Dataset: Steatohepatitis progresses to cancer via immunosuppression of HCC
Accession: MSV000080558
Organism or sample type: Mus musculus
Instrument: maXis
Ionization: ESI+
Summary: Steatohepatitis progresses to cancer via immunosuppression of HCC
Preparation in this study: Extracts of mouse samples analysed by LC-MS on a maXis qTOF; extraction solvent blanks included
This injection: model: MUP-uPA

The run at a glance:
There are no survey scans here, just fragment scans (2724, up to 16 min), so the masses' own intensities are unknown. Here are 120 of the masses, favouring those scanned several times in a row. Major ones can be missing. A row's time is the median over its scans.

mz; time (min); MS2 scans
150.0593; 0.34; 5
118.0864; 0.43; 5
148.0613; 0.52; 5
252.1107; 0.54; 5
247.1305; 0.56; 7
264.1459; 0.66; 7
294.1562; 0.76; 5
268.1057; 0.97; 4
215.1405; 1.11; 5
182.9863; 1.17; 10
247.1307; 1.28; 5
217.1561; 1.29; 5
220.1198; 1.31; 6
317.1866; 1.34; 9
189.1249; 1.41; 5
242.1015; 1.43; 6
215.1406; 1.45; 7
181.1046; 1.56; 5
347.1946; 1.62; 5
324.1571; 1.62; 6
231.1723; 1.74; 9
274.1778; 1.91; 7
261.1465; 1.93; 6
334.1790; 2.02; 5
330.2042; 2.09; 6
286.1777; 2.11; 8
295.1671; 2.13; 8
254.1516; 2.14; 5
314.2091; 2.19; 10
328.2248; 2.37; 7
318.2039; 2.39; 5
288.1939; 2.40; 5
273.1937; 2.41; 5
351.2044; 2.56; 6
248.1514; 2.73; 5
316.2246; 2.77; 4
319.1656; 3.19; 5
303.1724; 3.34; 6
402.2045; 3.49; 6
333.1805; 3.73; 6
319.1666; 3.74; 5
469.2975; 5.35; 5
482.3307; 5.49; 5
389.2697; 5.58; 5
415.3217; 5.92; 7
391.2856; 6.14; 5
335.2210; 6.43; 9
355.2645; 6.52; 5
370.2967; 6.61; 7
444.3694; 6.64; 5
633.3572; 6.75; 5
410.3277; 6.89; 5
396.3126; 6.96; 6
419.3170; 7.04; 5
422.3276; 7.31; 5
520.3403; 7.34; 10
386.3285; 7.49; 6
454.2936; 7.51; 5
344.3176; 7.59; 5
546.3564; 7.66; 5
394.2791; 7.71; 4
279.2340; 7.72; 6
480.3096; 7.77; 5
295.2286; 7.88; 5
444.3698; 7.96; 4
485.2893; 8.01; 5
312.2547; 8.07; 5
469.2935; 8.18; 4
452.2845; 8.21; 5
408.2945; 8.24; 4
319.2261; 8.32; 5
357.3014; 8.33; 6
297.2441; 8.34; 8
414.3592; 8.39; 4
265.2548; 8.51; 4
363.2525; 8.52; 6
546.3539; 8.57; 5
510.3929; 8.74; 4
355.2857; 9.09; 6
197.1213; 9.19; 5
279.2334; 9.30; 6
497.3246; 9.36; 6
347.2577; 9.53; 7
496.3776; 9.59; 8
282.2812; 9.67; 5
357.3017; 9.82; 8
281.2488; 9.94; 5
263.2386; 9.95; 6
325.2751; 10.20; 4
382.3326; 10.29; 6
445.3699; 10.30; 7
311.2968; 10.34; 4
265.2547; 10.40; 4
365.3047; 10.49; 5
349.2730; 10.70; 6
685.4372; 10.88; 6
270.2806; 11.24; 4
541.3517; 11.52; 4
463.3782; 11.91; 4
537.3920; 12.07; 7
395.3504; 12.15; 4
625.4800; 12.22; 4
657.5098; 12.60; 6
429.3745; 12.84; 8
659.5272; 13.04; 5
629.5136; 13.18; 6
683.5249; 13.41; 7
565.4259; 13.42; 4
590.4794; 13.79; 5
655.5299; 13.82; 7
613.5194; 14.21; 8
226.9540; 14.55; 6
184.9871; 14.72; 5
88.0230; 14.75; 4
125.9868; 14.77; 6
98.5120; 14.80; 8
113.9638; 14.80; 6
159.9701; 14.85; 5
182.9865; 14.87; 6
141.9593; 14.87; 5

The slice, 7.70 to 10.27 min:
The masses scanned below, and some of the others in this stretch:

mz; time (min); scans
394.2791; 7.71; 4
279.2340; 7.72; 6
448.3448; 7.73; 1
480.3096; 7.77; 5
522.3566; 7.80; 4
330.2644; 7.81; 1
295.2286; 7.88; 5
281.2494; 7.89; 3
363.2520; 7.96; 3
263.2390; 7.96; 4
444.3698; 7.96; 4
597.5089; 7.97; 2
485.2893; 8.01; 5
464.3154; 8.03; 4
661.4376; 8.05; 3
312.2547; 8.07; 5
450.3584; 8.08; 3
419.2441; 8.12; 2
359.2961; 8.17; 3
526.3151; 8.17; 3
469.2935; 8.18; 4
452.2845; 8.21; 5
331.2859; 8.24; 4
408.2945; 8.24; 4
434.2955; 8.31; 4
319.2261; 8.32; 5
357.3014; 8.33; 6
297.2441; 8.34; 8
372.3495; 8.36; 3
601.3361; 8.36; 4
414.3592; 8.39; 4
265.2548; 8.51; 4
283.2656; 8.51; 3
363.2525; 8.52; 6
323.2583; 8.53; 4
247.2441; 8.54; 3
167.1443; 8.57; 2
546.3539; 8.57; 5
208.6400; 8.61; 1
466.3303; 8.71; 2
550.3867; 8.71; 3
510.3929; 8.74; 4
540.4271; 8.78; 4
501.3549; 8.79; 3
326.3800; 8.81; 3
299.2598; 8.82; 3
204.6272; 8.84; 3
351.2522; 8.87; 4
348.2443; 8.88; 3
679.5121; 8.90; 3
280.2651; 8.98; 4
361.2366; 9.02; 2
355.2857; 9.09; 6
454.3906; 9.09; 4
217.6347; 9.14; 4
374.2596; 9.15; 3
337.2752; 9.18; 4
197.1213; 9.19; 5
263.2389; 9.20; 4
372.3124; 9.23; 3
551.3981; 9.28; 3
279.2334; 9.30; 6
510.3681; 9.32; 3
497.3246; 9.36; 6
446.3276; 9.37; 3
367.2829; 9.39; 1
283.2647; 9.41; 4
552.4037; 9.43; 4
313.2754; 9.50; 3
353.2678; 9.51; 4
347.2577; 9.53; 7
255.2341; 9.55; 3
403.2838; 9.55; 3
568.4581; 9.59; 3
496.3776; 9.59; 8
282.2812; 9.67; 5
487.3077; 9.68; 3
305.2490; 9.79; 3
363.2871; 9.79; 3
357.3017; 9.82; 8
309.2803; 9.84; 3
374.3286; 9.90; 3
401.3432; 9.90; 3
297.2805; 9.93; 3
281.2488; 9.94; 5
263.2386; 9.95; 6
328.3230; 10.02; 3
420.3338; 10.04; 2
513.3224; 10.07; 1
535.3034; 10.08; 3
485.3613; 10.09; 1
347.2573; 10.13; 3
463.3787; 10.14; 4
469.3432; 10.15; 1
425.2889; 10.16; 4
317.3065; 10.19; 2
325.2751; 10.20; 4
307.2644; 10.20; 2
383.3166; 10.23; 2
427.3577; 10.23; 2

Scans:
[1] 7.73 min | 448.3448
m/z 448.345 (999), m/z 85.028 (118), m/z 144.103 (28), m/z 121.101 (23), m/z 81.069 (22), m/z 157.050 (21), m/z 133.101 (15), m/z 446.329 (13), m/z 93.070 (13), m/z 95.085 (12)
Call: [M+H]+ of CAR 20:4, C27H45NO4 (rule-based lipid annotation). Double-bond position and branching are not determined.
Fragment ions: 81.069 C6H9+ | 85.028 C4H5O2+ | 93.070 C7H9+ | 95.085 C7H11+ | 121.101 C9H13+ | 133.101 C10H13+ | 144.103 C7H14NO2+ | 157.050 C7H9O4+ | 448.345 C27H46NO4+ precursor

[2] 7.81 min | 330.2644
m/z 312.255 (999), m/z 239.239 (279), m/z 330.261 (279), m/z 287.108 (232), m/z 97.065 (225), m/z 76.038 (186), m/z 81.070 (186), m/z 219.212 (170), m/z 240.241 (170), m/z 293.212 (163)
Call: The ion is C18H36NO4+.
Fragment ions: 76.038 C2H6NO2+ | 81.070 C6H9+ | 97.065 C6H9O+ | 219.212 C16H27+ | 239.239 C16H31O+ (loss of C2H5NO3) | 312.255 C18H34NO3+ (loss of H2O) | 330.261 C18H36NO4+ precursor

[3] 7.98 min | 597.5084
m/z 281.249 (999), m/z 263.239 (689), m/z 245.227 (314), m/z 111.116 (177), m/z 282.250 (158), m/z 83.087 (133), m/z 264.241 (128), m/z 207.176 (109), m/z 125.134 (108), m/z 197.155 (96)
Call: The ion is C36H69O6+. Likely class: Fatty Acyls.
Fragment ions: 83.087 C6H11+ | 111.116 C8H15+ | 125.134 C9H17+ | 197.155 C12H21O2+ | 207.176 C14H23O+ | 245.227 C18H29+ | 263.239 C18H31O+ | 281.249 C18H33O2+

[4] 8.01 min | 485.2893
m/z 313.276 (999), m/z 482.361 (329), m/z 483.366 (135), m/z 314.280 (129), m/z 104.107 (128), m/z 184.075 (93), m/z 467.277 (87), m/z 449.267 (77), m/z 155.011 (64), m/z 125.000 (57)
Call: Likely the lipid LPG 16:0 (C22H45O9P, [M+H]+).
Fragment ions: 125.000 C2H6O4P+ | 313.276 C19H37O3+ (loss of C3H9O6P) | 449.267 C22H42O7P+ (loss of 2 H2O) | 467.277 C22H44O8P+ (loss of H2O)

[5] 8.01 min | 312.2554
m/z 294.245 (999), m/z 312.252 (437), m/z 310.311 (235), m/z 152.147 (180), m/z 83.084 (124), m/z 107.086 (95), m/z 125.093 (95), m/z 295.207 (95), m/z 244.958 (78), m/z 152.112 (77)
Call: Best ion formula, uncertain: C18H34NO3+.
Fragment ions: 83.084 C6H11+ | 107.086 C8H11+ | 294.245 C18H32NO2+ (loss of H2O) | 312.252 C18H34NO3+ precursor

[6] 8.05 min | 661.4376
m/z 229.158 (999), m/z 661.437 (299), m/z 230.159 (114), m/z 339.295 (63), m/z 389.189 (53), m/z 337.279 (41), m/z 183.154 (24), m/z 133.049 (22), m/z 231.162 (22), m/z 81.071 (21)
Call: Best ion formula, uncertain: C36H61N4O5S+. This scan alone may not settle the call.
Fragment ions: 337.279 C15H37N4O4+

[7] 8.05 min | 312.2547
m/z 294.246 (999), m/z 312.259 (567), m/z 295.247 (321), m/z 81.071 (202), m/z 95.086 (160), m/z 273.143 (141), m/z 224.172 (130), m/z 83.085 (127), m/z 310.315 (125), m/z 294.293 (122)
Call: Neutral losses: H2O to 294.246. Fragments with one fitting formula: 83.085 C6H11+, 81.071 C6H9+.

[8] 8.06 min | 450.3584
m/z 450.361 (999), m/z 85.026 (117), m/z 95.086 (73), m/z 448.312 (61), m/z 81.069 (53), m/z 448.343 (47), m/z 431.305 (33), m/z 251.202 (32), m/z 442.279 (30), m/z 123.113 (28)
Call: Best ion formula, uncertain: C27H48NO4+. This scan alone may not settle the call.

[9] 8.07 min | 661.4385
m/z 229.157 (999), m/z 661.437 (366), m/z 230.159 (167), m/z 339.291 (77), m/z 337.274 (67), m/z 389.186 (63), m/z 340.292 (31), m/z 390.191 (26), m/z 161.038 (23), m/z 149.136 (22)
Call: Best ion formula, uncertain: C36H61N4O5S+. This scan alone may not settle the call.
Fragment ions: 339.291 C21H39O3+ | 661.437 C36H61N4O5S+ precursor

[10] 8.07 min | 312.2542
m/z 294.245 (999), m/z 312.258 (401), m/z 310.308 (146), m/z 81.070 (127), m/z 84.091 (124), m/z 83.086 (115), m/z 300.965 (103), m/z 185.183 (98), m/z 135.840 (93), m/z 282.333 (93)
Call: Best ion formula, uncertain: C18H34NO3+.
Fragment ions: 81.070 C6H9+ | 83.086 C6H11+ | 294.245 C18H32NO2+ (loss of H2O) | 312.258 C18H34NO3+ precursor

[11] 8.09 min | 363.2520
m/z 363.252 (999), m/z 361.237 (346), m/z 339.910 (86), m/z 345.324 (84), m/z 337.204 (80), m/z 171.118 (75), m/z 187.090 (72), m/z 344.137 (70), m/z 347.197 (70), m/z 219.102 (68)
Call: Best ion formula, uncertain: C22H35O4+. This scan alone may not settle the call.

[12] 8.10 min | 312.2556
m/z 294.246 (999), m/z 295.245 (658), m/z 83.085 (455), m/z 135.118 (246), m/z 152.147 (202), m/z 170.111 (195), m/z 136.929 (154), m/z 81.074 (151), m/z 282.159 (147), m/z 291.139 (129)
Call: Best ion formula, uncertain: C18H34NO3+.

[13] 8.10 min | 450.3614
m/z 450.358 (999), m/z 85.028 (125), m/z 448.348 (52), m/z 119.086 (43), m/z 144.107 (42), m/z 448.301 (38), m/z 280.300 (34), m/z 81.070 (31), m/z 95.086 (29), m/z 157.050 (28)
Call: Best ion formula, uncertain: C27H48NO4+. Possibly formed in the source.

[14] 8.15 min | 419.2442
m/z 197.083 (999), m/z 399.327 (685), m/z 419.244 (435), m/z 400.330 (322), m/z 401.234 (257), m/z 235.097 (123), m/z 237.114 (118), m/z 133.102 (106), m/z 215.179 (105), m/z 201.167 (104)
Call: Best ion formula, uncertain: C24H35O6+.
Fragment ions: 133.102 C10H13+ | 197.083 C10H13O4+ | 215.179 C16H23+ | 235.097 C13H15O4+ (loss of C11H20O2) | 237.114 C13H17O4+ (loss of C11H18O2) | 401.234 C24H33O5+ (loss of H2O) | 419.244 C24H35O6+ precursor

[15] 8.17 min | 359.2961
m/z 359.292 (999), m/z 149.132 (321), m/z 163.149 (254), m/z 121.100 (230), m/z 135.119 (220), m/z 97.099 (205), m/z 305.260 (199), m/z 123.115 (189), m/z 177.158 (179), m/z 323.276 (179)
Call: Best ion formula, uncertain: C24H39O2+.

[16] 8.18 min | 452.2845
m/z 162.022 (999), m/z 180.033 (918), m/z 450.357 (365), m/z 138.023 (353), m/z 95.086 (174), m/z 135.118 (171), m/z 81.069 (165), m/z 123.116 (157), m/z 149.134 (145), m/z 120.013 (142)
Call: [M+H]+ of C25H41NO4S; best candidate, uncertain: CC(=O)NC(CS(=O)CC=C(C)CCC=C(C)CCC=C(C)CCC=C(C)C)C(=O)O.
Structure candidates for C25H41NO4S [M+H]+, most likely first: CC(=O)NC(CS(=O)CC=C(C)CCC=C(C)CCC=C(C)CCC=C(C)C)C(=O)O (52%) | something else (48%)
Fragment ions: 81.069 C6H9+ | 95.086 C7H11+ | 120.013 C3H6NO2S+ | 123.116 C9H15+ | 135.118 C10H15+ | 138.023 C3H8NO3S+ | 149.134 C11H17+ | 162.022 C5H8NO3S+ | 180.033 C5H10NO4S+

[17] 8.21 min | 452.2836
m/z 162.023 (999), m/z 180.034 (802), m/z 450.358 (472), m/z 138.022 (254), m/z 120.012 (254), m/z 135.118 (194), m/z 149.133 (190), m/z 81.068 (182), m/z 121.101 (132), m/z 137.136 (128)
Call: [M+H]+ of C25H41NO4S; best candidate, uncertain: CC(=O)NC(CS(=O)CC=C(C)CCC=C(C)CCC=C(C)CCC=C(C)C)C(=O)O.
Structure candidates for C25H41NO4S [M+H]+, most likely first: CC(=O)NC(CS(=O)CC=C(C)CCC=C(C)CCC=C(C)CCC=C(C)C)C(=O)O (54%) | something else (46%)
Fragment ions: 120.012 C3H6NO2S+ | 121.101 C9H13+ | 135.118 C10H15+ | 138.022 C3H8NO3S+ | 149.133 C11H17+ | 162.023 C5H8NO3S+ | 180.034 C5H10NO4S+

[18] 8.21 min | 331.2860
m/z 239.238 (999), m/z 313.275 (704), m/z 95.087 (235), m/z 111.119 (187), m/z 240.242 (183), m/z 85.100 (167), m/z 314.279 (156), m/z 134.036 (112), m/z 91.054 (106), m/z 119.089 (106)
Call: Tentatively the lipid MG 16:0 (C19H38O4, [M+H]+).
Fragment ions: 85.100 C6H13+ | 91.054 C7H7+ | 95.087 C7H11+ | 111.119 C8H15+ | 239.238 C16H31O+ (loss of C3H8O3) | 313.275 C19H37O3+ (loss of H2O)

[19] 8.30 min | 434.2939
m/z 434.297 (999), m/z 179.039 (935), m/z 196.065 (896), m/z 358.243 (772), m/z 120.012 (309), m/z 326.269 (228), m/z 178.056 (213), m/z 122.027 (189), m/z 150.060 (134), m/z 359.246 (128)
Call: Likely formula C22H43NO5S ([M+H]+, ion C22H44NO5S+). Likely class: Carboxylic acids and derivatives.
Structure candidates for C22H43NO5S [M+H]+, most likely first: CCCCCCCCCCCCCCCC(=O)NC(CSCC(O)CO)C(=O)O (50%) | CCCCCCCCCCCCCCCC(=O)NC(CSC(CO)CO)C(=O)O (9%) | something else (41%)
Fragment ions: 120.012 C3H6NO2S+ | 122.027 C3H8NO2S+ | 150.060 C5H12NO2S+ | 179.039 C6H11O4S+ | 196.065 C6H14NO4S+ | 326.269 C19H36NO3+ (loss of C3H8O2S) | 358.243 C19H36NO3S+ (loss of C3H8O2) | 434.297 C22H44NO5S+ precursor

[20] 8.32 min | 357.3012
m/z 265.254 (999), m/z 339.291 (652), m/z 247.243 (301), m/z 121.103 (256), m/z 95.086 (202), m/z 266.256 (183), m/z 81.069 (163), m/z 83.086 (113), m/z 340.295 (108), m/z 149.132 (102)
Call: [M+H]+ of MG 18:1, C21H40O4.
Fragment ions: 81.069 C6H9+ | 83.086 C6H11+ | 95.086 C7H11+ | 121.103 C9H13+ | 149.132 C11H17+ | 247.243 C18H31+ | 265.254 C18H33O+ (loss of C3H8O3) | 339.291 C21H39O3+ (loss of H2O)

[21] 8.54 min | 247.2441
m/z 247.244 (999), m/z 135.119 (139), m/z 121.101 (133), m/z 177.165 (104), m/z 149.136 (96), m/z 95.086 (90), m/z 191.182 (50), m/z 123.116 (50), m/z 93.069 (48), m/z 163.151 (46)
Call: The ion is C18H31+.
Fragment ions: 93.069 C7H9+ (loss of C11H22) | 95.086 C7H11+ (loss of C11H20) | 121.101 C9H13+ (loss of C9H18) | 123.116 C9H15+ (loss of C9H16) | 135.119 C10H15+ (loss of C8H16) | 177.165 C13H21+ (loss of C5H10) | 191.182 C14H23+ (loss of C4H8) | 247.244 C18H31+ precursor

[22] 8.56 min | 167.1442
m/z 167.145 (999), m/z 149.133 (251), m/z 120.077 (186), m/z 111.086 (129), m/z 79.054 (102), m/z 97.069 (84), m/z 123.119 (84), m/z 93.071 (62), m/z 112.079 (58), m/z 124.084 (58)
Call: Best ion formula, uncertain: C11H19O+.

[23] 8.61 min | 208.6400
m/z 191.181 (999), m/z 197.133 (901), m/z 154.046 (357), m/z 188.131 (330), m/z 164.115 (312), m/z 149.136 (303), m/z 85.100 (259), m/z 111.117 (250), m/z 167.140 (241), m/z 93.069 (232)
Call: No annotation.

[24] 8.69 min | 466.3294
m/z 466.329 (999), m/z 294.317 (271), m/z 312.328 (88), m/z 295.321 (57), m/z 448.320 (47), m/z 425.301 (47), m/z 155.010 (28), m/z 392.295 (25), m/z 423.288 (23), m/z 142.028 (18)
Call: The ion is C23H49NO6P+. Likely class: Glycerophospholipids.
Fragment ions: 155.010 C3H8O5P+ | 294.317 C20H40N+ (loss of C3H9O6P) | 312.328 C20H42NO+ (loss of C3H7O5P) | 392.295 C20H43NO4P+ (loss of C3H6O2) | 423.288 C21H44O6P+ (loss of C2H5N) | 425.301 C21H46O6P+ (loss of C2H3N) | 448.320 C23H47NO5P+ (loss of H2O) | 466.329 C23H49NO6P+ precursor

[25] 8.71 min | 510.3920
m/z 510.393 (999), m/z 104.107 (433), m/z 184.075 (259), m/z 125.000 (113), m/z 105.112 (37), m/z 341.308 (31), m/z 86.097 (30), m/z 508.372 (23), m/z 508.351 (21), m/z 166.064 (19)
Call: [M+H]+ of C26H56NO6P. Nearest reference: LPC O-18:0; the fit is partial. Class: ether lysophosphatidylcholine.
Fragment ions: 86.097 C5H12N+ | 104.107 C5H14NO+ | 125.000 C2H6O4P+ | 510.393 C26H57NO6P+ precursor

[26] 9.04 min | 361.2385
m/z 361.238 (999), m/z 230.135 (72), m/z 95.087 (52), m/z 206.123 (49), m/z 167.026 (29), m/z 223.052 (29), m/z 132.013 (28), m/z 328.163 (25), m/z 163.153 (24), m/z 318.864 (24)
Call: Best ion formula, uncertain: C22H33O4+.

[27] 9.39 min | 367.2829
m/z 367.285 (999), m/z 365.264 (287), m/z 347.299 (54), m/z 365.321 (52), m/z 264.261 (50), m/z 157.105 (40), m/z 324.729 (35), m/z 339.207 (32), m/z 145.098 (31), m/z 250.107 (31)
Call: Not annotated.

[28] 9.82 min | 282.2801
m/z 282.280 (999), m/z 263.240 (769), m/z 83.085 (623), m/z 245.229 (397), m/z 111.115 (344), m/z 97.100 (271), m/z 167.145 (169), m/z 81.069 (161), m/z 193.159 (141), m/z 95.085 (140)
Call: The ion is C18H36NO+.

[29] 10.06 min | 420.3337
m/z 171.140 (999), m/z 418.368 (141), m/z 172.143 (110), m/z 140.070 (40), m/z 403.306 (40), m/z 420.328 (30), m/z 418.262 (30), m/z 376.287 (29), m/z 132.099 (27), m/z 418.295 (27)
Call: Tentatively Triethylene glycol bis(2-ethylhexanoate), CCCCC(CC)C(=O)OCCOCCOCCOC(=O)C(CC)CCCC or a related isomer (C22H42O6, [M+NH4]+). This scan alone may not settle the call.
Structure candidates for C22H42O6 [M+NH4]+, most likely first: Triethylene glycol bis(2-ethylhexanoate), CCCCC(CC)C(=O)OCCOCCOCCOC(=O)C(CC)CCCC (27%) | something else (73%)
Fragment ions: 171.140 C10H19O2+ | 420.328 C22H46NO6+ precursor

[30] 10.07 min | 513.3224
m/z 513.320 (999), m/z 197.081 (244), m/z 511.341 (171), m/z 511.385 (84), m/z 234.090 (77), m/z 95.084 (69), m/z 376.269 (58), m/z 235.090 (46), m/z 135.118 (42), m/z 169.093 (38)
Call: Best ion formula, uncertain: C29H46NaO6+. This scan alone may not settle the call.

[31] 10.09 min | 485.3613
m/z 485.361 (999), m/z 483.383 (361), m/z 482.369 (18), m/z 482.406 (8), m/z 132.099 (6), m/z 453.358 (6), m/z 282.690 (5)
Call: The ion is C29H50NaO4+. Another ion of the same compound would help confirm this.

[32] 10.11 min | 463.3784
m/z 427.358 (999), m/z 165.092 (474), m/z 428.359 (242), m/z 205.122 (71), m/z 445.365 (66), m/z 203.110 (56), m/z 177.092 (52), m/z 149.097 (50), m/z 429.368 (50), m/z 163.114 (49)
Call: Tentatively Cc1c(C)c2c(c(C)c1O)CCC(C)(CCCC(C)CCCC(C)(O)CCCC(C)(C)O)O2 or a related isomer (C29H50O4, [M+H]+). Likely class: Prenol lipids.
Structure candidates for C29H50O4 [M+H]+, most likely first: Cc1c(C)c2c(c(C)c1O)CCC(C)(CCCC(C)CCCC(C)(O)CCCC(C)(C)O)O2 (37%) | CC1=C(C)C(=O)C(CCC(C)(O)CCCC(C)CCCC(C)CCCC(C)(C)O)=C(C)C1=O (10%) | Cc1c(C)c2c(c(C)c1O)CCC(C)(CCCC(C)CC(O)CC(C)CCCC(C)(C)O)O2 (9%) | Cc1c(C)c2c(c(C)c1O)CC(O)C(C)(CCCC(C)CCCC(C)CCCC(C)CO)O2 (in silico) (4%) | something else (40%)
Fragment ions: 149.097 C10H13O+ | 163.114 C11H15O+ | 165.092 C10H13O2+ | 177.092 C11H13O2+ | 203.110 C13H15O2+ | 205.122 C13H17O2+ | 427.358 C29H47O2+ (loss of 2 H2O) | 445.365 C29H49O3+ (loss of H2O)

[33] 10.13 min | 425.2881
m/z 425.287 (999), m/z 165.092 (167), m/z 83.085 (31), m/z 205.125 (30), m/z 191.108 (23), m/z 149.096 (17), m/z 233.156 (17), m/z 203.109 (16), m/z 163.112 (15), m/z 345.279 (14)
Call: Fragments with one fitting formula: 83.085 C6H11+.

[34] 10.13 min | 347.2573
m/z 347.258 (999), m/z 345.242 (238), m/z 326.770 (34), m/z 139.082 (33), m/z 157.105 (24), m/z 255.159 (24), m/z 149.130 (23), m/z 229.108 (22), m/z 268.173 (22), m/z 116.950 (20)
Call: Best ion formula, uncertain: C20H36NaO3+. This scan alone may not settle the call.

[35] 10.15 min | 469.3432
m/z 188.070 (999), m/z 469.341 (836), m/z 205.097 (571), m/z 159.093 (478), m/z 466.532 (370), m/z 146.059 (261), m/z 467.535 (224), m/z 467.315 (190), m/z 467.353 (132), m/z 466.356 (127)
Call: Likely the lipid FA 18:1 amide of tryptophan (C29H44N2O3, [M+H]+).
Fragment ions: 146.059 C9H8NO+ | 159.093 C10H11N2+ | 188.070 C11H10NO2+ | 205.097 C11H13N2O2+ | 469.341 C29H45N2O3+ precursor

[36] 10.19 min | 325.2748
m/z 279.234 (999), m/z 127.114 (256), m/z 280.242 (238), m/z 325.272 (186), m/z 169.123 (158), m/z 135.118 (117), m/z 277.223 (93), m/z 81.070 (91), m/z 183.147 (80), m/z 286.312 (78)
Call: Best ion formula, uncertain: C20H37O3+.
Fragment ions: 81.070 C6H9+ | 127.114 C8H15O+ (loss of C12H22O2) | 135.118 C10H15+ (loss of C10H22O3) | 169.123 C10H17O2+ (loss of C10H20O) | 279.234 C18H31O2+ (loss of C2H6O) | 325.272 C20H37O3+ precursor

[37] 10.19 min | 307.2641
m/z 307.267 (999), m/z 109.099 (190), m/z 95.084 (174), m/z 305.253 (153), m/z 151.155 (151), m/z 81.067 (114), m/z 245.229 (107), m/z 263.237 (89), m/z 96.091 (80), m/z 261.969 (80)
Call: Best ion formula, uncertain: C20H35O2+.

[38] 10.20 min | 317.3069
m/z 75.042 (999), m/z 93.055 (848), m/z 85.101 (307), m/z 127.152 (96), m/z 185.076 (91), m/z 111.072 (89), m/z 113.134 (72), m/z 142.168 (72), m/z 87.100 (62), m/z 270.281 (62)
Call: Likely formula C19H40O3 ([M+H]+, ion C19H41O3+). This scan alone may not settle the call.
Fragment ions: 75.042 C3H7O2+ | 85.101 C6H13+ | 93.055 C3H9O3+ | 113.134 C8H17+

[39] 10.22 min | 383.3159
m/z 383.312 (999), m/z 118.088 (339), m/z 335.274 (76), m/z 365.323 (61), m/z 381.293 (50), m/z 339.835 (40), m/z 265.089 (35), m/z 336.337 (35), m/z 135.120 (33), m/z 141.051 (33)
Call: Best ion formula, uncertain: C23H43O4+. This scan alone may not settle the call.

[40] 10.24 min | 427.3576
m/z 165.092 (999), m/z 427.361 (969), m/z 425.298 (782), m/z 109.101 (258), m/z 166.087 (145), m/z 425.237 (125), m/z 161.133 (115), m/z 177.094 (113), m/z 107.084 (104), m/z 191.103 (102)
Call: Best ion formula, uncertain: C29H47O2+.
Structure candidates for C29H46O2 [M+H]+, most likely first: CC(C)=CCCC(C)=CCCC(C)CCCC1(C)CCc2c(C)c(O)c(C)c(C)c2O1 (22%) | C=CC(C(C)CCC=C(C)CCCC(C)C)C1(C)CCc2c(C)c(O)c(C)c(C)c2O1 (4%) | Cc1c(C)c2c(c(C)c1O)CCC(C)(CCCC(C)CC=CC(C)C=CCC(C)C)O2 (3%) | something else (71%)
Fragment ions: 107.084 C8H11+ | 109.101 C8H13+ | 161.133 C12H17+ | 165.092 C10H13O2+ | 427.361 C29H47O2+ precursor

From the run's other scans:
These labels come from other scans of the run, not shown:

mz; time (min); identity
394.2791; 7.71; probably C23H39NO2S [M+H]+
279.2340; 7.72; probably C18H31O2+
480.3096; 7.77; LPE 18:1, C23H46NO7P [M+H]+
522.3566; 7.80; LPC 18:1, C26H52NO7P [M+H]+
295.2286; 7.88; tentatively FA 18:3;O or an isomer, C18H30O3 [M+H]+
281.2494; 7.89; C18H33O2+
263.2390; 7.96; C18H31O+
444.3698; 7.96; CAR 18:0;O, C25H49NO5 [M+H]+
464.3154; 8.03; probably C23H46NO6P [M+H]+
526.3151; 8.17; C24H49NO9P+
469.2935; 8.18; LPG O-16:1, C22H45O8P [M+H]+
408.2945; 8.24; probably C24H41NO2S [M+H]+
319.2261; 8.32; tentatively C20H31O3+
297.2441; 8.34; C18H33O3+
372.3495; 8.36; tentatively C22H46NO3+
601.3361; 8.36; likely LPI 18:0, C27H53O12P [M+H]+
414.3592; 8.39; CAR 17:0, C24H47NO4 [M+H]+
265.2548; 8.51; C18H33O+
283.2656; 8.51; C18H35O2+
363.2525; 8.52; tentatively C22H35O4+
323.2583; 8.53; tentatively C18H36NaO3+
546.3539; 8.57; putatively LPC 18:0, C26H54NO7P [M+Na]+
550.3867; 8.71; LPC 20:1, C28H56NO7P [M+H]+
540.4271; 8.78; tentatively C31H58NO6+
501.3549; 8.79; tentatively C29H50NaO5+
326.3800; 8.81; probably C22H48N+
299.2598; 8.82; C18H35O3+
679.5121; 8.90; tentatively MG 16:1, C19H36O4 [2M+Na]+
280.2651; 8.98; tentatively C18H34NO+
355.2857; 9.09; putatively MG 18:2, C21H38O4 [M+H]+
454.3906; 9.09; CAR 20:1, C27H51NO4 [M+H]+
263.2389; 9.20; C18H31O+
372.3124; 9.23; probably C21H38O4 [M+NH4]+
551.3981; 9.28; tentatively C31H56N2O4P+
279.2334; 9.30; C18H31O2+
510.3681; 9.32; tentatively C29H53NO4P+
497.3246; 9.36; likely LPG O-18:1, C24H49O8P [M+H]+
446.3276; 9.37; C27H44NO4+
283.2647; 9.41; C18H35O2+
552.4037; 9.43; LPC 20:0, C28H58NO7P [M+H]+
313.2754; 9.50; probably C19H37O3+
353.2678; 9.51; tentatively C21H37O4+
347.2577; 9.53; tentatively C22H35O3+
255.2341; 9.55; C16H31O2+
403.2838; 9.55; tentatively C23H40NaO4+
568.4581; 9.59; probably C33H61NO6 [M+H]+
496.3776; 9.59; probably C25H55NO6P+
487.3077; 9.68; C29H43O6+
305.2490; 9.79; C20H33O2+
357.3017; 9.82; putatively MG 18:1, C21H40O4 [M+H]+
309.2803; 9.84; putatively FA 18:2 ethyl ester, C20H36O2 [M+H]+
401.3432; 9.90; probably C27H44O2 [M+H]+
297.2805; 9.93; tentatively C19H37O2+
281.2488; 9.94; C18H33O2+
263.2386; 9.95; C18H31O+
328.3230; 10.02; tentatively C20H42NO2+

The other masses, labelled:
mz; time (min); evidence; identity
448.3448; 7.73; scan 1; CAR 20:4, C27H45NO4 [M+H]+
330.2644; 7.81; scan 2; C18H36NO4+
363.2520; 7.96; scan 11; tentatively C22H35O4+
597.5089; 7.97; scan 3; C36H69O6+
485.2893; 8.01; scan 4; likely LPG 16:0, C22H45O9P [M+H]+
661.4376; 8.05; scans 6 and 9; tentatively C36H61N4O5S+
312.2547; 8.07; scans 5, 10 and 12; tentatively C18H34NO3+
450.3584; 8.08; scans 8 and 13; tentatively C27H48NO4+
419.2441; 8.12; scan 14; tentatively C24H35O6+
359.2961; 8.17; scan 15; tentatively C24H39O2+
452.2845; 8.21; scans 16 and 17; tentatively CC(=O)NC(CS(=O)CC=C(C)CCC=C(C)CCC=C(C)CCC=C(C)C)C(=O)O, C25H41NO4S [M+H]+
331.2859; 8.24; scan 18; tentatively MG 16:0, C19H38O4 [M+H]+
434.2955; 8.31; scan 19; probably C22H43NO5S [M+H]+
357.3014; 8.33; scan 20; MG 18:1, C21H40O4 [M+H]+
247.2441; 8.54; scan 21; C18H31+
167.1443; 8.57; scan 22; tentatively C11H19O+
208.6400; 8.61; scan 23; no label
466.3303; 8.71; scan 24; C23H49NO6P+
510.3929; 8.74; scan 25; tentatively LPC O-18:0 or an isomer, C26H56NO6P [M+H]+
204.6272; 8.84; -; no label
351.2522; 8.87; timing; probably [M+Na]+ of the molecule that gives 679.5121 (tentatively MG 16:1)
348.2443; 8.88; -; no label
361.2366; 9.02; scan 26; tentatively C22H33O4+
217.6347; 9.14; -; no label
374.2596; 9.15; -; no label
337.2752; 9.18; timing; probably [M+H-H2O]+ of the molecule that gives 372.3124 (C21H38O4)
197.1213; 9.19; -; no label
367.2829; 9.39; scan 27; no label
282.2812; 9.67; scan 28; probably C18H36NO+
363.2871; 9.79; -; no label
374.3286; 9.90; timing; probably [M+NH4]+ of the molecule that gives 357.3017 (putatively MG 18:1)
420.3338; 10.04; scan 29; tentatively Triethylene glycol bis(2-ethylhexanoate) or an isomer, C22H42O6 [M+NH4]+, usually a lab contaminant
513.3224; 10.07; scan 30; tentatively C29H46NaO6+
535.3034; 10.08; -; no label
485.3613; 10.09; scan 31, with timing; probably [M+Na]+ of the molecule that gives 463.3787 (C29H50O4)
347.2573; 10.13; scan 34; tentatively C20H36NaO3+
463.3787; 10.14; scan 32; tentatively Cc1c(C)c2c(c(C)c1O)CCC(C)(CCCC(C)CCCC(C)(O)CCCC(C)(C)O)O2 or an isomer, C29H50O4 [M+H]+
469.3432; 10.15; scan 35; likely FA 18:1 amide of tryptophan, C29H44N2O3 [M+H]+
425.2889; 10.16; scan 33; no label
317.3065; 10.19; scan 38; probably C19H40O3 [M+H]+
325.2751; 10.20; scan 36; tentatively C20H37O3+
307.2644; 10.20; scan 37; tentatively C20H35O2+
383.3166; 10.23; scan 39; tentatively C23H43O4+
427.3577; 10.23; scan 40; tentatively C29H47O2+

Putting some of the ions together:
- At 8.90 min, 2 masses probably come from one molecule, tentatively MG 16:1 (C19H36O4): 679.5121 [2M+Na]+ and 351.2522 [M+Na]+.
- At 9.23 min, 2 masses probably come from one molecule, C21H38O4: 372.3124 [M+NH4]+ and 337.2752 [M+H-H2O]+.
- At 9.82 min, 2 masses probably come from one molecule, putatively MG 18:1 (C21H40O4): 357.3017 [M+H]+ and 374.3286 [M+NH4]+.
- At 10.14 min, 2 masses probably come from one molecule, tentatively Cc1c(C)c2c(c(C)c1O)CCC(C)(CCCC(C)CCCC(C)(O)CCCC(C)(C)O)O2 or an isomer (C29H50O4): 463.3787 [M+H]+ and 485.3613 [M+Na]+.